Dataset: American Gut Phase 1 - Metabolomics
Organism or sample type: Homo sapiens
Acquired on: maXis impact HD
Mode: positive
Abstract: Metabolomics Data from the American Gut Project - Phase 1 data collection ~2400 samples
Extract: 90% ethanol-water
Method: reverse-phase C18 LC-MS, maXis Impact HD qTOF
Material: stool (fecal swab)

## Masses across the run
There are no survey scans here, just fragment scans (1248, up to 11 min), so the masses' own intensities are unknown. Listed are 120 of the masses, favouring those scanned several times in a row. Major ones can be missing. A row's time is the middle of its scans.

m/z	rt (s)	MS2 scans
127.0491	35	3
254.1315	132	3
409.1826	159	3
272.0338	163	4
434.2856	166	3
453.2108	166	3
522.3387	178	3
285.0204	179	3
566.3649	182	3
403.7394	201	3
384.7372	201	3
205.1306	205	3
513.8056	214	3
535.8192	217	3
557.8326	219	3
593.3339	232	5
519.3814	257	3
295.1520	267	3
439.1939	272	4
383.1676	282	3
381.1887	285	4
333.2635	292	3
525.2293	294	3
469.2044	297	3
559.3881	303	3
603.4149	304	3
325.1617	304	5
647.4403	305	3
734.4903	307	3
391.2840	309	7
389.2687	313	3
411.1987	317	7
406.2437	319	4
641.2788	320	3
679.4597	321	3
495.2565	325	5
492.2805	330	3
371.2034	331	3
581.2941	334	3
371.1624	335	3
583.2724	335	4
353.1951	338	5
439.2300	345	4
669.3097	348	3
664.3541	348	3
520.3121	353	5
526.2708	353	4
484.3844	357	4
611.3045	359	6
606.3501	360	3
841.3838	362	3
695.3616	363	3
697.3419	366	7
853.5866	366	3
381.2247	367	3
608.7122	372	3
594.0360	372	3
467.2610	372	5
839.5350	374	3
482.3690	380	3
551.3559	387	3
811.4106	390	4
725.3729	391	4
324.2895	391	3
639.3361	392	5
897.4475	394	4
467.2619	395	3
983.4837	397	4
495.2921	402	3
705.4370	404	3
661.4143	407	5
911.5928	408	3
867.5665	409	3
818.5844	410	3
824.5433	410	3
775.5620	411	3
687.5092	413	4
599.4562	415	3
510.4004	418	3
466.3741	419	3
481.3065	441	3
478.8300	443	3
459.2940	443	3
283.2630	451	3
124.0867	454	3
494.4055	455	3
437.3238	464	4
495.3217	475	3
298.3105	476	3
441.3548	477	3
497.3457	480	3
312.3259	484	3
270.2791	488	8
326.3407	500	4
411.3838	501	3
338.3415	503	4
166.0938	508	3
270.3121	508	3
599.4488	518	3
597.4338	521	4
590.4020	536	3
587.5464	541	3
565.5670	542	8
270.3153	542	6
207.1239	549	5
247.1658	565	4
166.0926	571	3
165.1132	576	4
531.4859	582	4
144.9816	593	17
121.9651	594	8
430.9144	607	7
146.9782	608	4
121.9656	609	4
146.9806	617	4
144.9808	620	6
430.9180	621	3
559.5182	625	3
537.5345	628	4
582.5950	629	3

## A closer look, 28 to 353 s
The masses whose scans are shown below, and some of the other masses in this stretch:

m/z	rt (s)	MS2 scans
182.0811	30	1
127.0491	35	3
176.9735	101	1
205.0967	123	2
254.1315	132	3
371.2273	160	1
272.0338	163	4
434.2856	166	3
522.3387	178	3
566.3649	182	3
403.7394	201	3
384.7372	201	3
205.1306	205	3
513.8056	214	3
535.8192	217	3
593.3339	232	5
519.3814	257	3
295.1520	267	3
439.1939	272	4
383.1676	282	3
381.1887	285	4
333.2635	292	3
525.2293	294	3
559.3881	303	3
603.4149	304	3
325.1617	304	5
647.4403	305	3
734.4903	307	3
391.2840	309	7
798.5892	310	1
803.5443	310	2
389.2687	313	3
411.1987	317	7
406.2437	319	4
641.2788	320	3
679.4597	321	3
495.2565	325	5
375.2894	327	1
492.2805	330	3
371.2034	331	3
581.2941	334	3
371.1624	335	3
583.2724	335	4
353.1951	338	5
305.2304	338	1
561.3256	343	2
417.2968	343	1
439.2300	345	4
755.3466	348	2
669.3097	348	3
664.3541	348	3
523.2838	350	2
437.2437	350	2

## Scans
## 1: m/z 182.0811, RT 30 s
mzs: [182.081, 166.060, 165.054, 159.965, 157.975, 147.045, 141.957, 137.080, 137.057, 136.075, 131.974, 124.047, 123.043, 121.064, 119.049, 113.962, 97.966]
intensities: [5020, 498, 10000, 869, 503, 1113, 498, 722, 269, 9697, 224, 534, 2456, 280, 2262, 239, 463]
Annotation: Putatively Tyrosine (C9H11NO3, [M+H]+): NC(Cc1ccc(O)cc1)C(=O)O.
Peaks:
  119.049 C8H7O+ (loss of CH5NO2)
  123.043 C7H7O2+ (loss of C2H5NO)
  136.075 C8H10NO+ (loss of CH2O2)
  147.045 C9H7O2+ (loss of H2O + NH3)
  165.054 C9H9O3+ (loss of NH3)
  182.081 C9H12NO3+ precursor

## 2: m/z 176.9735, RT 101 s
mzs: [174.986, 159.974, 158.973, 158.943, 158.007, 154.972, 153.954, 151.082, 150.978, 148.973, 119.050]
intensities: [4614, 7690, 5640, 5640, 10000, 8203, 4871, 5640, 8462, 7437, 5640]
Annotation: Reads as inorganic or metal-containing ion.

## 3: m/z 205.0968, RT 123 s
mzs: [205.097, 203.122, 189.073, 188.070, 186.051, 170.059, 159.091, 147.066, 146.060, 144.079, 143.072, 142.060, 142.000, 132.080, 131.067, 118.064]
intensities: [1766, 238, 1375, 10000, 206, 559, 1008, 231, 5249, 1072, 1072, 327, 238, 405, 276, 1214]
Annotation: Level 2: Tryptophan | C11H12N2O2 | [M+H]+ | NC(Cc1c[nH]c2ccccc12)C(=O)O The isomer O=C(O)CNCc1c[nH]c2ccccc12 fits about as well.
Peaks:
  118.064 C8H8N+ (loss of C3H5NO2)
  132.080 C9H10N+ (loss of C2H3NO2)
  143.072 C10H9N+•
  144.079 C10H10N+ (loss of CH3NO2)
  146.060 C9H8NO+ (loss of C2H5NO)
  159.091 C10H11N2+ (loss of CH2O2)
  170.059 C11H8NO+ (loss of H2O + NH3)
  188.070 C11H10NO2+ (loss of NH3)
  205.097 C11H13N2O2+ precursor

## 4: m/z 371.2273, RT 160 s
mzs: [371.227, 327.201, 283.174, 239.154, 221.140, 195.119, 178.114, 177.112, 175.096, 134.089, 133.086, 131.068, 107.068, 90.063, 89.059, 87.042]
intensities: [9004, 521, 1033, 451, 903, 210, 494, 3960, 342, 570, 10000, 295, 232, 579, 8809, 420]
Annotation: Ion formula C16H35O9+; adduct and structure open.
Peaks:
  89.059 C4H9O2+
  133.086 C6H13O3+
  177.112 C8H17O4+
  283.174 C12H27O7+ (loss of C4H8O2)
  327.201 C14H31O8+ (loss of C2H4O)
  371.227 C16H35O9+ precursor

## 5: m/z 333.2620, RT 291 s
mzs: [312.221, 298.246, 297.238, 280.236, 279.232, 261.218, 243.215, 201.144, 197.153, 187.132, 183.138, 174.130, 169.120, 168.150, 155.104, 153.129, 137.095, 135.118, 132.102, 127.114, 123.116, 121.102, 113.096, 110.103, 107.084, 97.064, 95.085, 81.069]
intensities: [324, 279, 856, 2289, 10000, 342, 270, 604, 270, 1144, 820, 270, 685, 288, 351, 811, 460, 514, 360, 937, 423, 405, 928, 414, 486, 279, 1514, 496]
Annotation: C18H37O5+; most likely C18H36O5 as [M+H]+. No structure assigned.
Ranked candidates for C18H36O5 [M+H]+:
  10,11,12-trihydroxyoctadecanoic acid, CCCCCCC(O)C(O)C(O)CCCCCCCCC(=O)O (9%)
  9,11,12-trihydroxyoctadecanoic acid, CCCCCCC(O)C(O)CC(O)CCCCCCCC(=O)O (4%)
  9,10,12-trihydroxyoctadecanoic acid, CCCCCCC(O)CC(O)C(O)CCCCCCCC(=O)O (4%)
  Isophloionolic acid, O=C(O)CCCCCCCC(O)C(O)CCCCCCCCO (3%)
  other (80%)
Peaks:
  81.069 C6H9+
  95.085 C7H11+
  113.096 C7H13O+
  121.102 C9H13+
  123.116 C9H15+
  135.118 C10H15+
  183.138 C11H19O2+
  187.132 C10H19O3+
  279.232 C18H31O2+ (loss of 3 H2O)

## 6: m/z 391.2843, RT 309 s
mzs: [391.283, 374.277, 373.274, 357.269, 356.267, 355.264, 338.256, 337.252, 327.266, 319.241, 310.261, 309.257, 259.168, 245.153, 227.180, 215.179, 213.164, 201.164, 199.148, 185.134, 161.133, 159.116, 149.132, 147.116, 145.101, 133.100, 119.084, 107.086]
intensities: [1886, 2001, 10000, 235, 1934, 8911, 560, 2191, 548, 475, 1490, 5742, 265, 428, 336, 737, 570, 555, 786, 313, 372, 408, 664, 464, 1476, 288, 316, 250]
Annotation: Neutral formula C24H38O4 ([M+H]+); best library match 12-Ketolithocholic acid, SMILES C1CC2(C)C(CCC3C2CC(=O)C2(C)C(C(C)CCC(=O)O)CCC32)CC1O.
Peaks:
  145.101 C11H13+
  149.132 C11H17+
  199.148 C15H19+
  201.164 C15H21+
  213.164 C16H21+
  215.179 C16H23+
  227.180 C17H23+
  245.153 C16H21O2+
  259.168 C17H23O2+
  309.257 C23H33+
  319.241 C24H31+
  327.266 C23H35O+ (loss of CH2O2 + H2O)
  337.252 C24H33O+ (loss of 3 H2O)
  355.264 C24H35O2+ (loss of 2 H2O)
  373.274 C24H37O3+ (loss of H2O)
  391.283 C24H39O4+ precursor

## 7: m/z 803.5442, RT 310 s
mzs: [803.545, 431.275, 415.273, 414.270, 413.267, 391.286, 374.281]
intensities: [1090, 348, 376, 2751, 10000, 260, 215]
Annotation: Appears at about the same time as scan 6, and together they fit one molecule, C24H38O4, as [M+H]+ there and [2M+Na]+ here. The ion is then C48H76NaO8+.

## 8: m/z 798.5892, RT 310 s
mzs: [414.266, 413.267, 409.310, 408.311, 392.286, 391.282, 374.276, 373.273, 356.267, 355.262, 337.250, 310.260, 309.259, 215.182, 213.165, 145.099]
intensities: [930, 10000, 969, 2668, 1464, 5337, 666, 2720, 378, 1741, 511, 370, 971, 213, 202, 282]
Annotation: Comes out with scan 6, and the two masses fit one molecule, C24H38O4, as [M+H]+ there and [2M+NH4]+ here. So this ion is probably C48H80NO8+.
Peaks:
  309.259 C23H33+
  337.250 C24H33O+
  355.262 C24H35O2+
  373.273 C24H37O3+
  391.282 C24H39O4+
  408.311 C24H42NO4+
  409.310 C28H41O2+
  413.267 C26H37O4+

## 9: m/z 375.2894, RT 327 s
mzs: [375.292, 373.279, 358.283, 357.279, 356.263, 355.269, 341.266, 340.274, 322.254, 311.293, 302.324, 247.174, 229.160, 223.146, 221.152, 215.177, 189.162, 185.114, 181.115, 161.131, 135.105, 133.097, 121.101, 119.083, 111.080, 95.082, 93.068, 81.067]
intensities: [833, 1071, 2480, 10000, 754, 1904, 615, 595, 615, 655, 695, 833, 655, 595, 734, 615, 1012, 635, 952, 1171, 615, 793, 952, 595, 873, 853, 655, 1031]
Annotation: Ion formula C24H39O3+; adduct and structure open.
Peaks:
  111.080 C7H11O+
  121.101 C9H13+
  221.152 C14H21O2+
  357.279 C24H37O2+ (loss of H2O)
  375.292 C24H39O3+ precursor

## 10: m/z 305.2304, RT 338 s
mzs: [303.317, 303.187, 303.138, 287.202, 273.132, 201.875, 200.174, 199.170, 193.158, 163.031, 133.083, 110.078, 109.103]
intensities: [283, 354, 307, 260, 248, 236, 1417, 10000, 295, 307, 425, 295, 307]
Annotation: Tentative composition C16H33O5+. A better scan would help confirm this.
Ranked candidates for C16H32O5 [M+H]+:
  2-[2-(2-hydroxyethoxy)ethoxy]ethyl decanoate, CCCCCCCCCC(=O)OCCOCCOCCO (12%)
  other (88%)
Peaks:
  199.170 C12H23O2+

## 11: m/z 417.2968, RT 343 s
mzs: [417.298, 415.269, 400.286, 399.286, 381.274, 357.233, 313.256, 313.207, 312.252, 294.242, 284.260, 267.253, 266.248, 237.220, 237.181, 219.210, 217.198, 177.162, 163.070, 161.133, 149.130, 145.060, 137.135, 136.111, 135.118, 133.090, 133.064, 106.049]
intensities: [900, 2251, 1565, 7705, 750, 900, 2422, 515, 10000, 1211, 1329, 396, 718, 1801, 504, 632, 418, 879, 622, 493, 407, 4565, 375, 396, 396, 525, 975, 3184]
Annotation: C21H41N2O6+; most likely C21H40N2O6 as [M+H]+. No structure assigned. Class: Carboxylic acids and derivatives.
Ranked candidates for C21H40N2O6 [M+H]+:
  CCCCCCCCCCCCCC(O)CC(=O)NCC(=O)NC(CO)C(=O)O (in silico) (20%)
  CC(C)CCCCCCCCCCC(O)CC(=O)NCC(=O)NC(CO)C(=O)O (in silico) (4%)
  other (76%)
Peaks:
  106.049 C3H8NO3+
  133.064 C9H9O+
  145.060 C5H9N2O3+
  161.133 C12H17+
  163.070 C5H11N2O4+
  219.210 C16H27+
  237.181 C10H25N2O4+
  237.220 C16H29O+
  266.248 C17H32NO+
  294.242 C18H32NO2+
  312.252 C18H34NO3+
  381.274 C21H37N2O4+ (loss of 2 H2O)
  399.286 C21H39N2O5+ (loss of H2O)
  417.298 C21H41N2O6+ precursor

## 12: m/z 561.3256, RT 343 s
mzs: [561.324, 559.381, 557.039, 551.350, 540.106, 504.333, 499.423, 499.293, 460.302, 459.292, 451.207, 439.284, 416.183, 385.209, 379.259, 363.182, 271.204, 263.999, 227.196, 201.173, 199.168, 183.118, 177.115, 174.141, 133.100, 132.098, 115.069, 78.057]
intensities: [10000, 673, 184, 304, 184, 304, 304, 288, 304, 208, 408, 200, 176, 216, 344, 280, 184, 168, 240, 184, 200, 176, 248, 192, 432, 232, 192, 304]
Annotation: Ion formula C26H50NaO11+; adduct and structure open. A better scan would help confirm this.

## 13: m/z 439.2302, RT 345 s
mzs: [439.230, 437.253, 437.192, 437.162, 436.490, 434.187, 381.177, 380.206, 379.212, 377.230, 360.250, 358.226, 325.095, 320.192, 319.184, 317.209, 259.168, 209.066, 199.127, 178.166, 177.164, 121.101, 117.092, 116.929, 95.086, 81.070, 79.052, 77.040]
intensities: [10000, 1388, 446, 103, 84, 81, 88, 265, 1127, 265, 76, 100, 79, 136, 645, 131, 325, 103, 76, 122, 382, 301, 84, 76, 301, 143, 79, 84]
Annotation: Tentative composition C21H36NaO8+. A better scan would help confirm this.
Peaks:
  81.070 C6H9+
  95.086 C7H11+
  121.101 C9H13+
  177.164 C13H21+
  209.066 C7H13O7+
  259.168 C15H24NaO2+
  377.230 C20H34NaO5+ (loss of CH2O3)
  379.212 C21H31O6+
  439.230 C21H36NaO8+ precursor

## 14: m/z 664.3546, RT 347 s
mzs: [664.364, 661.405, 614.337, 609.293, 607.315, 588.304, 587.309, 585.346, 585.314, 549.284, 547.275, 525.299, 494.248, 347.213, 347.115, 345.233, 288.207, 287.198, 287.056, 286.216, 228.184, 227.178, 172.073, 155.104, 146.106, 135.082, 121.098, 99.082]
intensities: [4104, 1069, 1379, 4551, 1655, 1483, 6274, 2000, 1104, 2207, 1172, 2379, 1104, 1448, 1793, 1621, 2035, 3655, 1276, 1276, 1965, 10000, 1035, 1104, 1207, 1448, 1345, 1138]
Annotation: Tentative composition C31H54NO14+. A better scan would help confirm this.

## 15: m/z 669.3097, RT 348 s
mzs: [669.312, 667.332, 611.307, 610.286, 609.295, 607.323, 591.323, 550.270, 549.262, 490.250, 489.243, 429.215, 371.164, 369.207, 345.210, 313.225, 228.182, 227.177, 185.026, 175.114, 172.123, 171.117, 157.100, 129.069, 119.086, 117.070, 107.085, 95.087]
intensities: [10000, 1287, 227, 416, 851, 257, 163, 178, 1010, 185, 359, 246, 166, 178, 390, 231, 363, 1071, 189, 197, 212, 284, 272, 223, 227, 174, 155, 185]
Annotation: Tentative composition C31H50NaO14+. A better scan would help confirm this.

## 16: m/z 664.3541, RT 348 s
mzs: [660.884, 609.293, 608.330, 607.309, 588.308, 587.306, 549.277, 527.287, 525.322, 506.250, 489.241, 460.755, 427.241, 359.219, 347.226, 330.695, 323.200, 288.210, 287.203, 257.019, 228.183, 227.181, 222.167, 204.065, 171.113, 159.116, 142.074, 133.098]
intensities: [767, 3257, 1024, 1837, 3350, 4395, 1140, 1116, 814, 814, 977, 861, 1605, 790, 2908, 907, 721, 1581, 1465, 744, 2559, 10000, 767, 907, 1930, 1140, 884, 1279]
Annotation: Tentative composition C31H54NO14+. Another ion of the same compound would help confirm this.

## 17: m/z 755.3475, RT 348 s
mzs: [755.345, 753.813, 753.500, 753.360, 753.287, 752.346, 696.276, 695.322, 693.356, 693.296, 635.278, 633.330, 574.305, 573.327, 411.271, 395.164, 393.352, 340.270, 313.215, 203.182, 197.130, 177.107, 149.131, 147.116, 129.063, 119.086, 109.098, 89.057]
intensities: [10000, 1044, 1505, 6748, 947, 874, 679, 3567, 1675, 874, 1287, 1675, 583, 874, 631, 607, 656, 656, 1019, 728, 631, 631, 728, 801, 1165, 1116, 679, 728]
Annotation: Tentative composition C35H56NaO16+. Another ion of the same compound would help confirm this.

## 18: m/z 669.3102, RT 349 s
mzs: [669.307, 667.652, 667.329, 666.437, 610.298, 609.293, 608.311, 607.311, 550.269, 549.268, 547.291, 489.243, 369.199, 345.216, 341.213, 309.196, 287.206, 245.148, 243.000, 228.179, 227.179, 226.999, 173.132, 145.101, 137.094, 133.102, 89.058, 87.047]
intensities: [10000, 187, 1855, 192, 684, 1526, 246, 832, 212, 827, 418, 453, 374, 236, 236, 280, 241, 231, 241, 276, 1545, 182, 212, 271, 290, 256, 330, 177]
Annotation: Tentative composition C31H50NaO14+.
Peaks:
  137.094 C7H14NaO+
  145.101 C11H13+
  173.132 C13H17+
  227.179 C17H23+
  489.243 C25H38NaO8+
  547.291 C30H43O9+
  607.311 C30H48NaO11+ (loss of CH2O3)
  609.293 C31H45O12+
  669.307 C31H50NaO14+ precursor

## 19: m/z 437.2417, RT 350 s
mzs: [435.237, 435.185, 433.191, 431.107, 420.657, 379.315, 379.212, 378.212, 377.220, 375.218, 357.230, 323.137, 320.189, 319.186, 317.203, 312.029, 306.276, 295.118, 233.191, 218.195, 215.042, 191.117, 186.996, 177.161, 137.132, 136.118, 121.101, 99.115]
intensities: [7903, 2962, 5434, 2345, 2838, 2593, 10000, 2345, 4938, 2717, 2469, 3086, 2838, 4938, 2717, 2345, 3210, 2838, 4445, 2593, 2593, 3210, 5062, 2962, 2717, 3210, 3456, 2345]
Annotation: Losses from the precursor: C2H4O2 to 377.220. Small ions: 137.132 C10H17+, 121.101 C9H13+.

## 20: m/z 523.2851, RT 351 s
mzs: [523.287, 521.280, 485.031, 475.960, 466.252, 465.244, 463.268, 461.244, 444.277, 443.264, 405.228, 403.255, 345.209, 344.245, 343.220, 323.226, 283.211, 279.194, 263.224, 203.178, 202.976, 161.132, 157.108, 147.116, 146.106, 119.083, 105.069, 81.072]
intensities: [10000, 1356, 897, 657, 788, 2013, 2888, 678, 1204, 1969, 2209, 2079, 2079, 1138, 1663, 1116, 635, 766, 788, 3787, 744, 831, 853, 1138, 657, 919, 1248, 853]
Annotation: Tentative composition C26H44NaO9+. A better scan would help confirm this.

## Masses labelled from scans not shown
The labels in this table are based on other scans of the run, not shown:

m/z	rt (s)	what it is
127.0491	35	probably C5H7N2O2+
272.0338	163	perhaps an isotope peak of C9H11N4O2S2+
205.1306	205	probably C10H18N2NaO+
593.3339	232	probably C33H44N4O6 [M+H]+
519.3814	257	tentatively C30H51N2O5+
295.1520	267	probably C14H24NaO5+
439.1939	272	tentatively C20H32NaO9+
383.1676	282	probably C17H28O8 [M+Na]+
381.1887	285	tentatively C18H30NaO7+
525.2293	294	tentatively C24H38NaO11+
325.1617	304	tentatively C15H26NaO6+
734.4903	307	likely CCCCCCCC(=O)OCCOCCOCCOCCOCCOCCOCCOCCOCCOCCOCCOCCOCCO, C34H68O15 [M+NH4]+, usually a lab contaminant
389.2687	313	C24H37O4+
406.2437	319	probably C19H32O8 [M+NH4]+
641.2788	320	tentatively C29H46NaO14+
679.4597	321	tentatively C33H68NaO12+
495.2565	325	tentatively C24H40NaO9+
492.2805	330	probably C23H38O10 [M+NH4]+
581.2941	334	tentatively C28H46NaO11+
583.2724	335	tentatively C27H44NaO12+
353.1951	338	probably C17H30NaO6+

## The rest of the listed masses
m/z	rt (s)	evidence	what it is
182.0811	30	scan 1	putatively Tyrosine, C9H11NO3 [M+H]+
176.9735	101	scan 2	probably an inorganic or metal-containing ion
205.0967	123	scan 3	putatively Tryptophan or an isomer, C11H12N2O2 [M+H]+
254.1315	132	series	probably an ethoxylated polymer, in a series with steps of C2H4O
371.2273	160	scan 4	C16H35O9+
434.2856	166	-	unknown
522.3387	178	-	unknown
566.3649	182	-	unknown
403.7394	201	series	probably an ethoxylated polymer, in a series with steps of C2H4O
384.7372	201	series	probably an ethoxylated polymer, in a series with steps of C2H4O
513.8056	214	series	probably an ethoxylated polymer, in a series with steps of C2H4O
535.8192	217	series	probably an ethoxylated polymer, in a series with steps of C2H4O
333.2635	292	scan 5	probably C18H36O5 [M+H]+
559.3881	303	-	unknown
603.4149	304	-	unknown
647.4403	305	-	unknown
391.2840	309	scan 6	putatively 12-Ketolithocholic acid, C24H38O4 [M+H]+
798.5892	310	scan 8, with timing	probably [2M+NH4]+ of the molecule that gives 391.2840 (putatively 12-Ketolithocholic acid)
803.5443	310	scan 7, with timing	probably [2M+Na]+ of the molecule that gives 391.2840 (putatively 12-Ketolithocholic acid)
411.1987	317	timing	probably [M+Na]+ of the molecule that gives 406.2437 (C19H32O8)
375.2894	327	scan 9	C24H39O3+
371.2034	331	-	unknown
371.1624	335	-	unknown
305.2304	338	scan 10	tentatively C16H33O5+
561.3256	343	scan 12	probably C26H50NaO11+
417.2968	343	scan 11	probably C21H40N2O6 [M+H]+
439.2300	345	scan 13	tentatively C21H36NaO8+
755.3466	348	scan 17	tentatively C35H56NaO16+
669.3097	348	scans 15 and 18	tentatively C31H50NaO14+
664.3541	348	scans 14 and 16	tentatively C31H54NO14+
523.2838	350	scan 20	tentatively C26H44NaO9+
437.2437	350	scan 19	unknown

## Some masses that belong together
- At 309 s, 3 masses probably come from one molecule, putatively 12-Ketolithocholic acid (C24H38O4): 391.2840 [M+H]+, 803.5443 [2M+Na]+ and 798.5892 [2M+NH4]+.
- At 319 s, 2 masses probably come from one molecule, C19H32O8: 406.2437 [M+NH4]+ and 411.1987 [M+Na]+.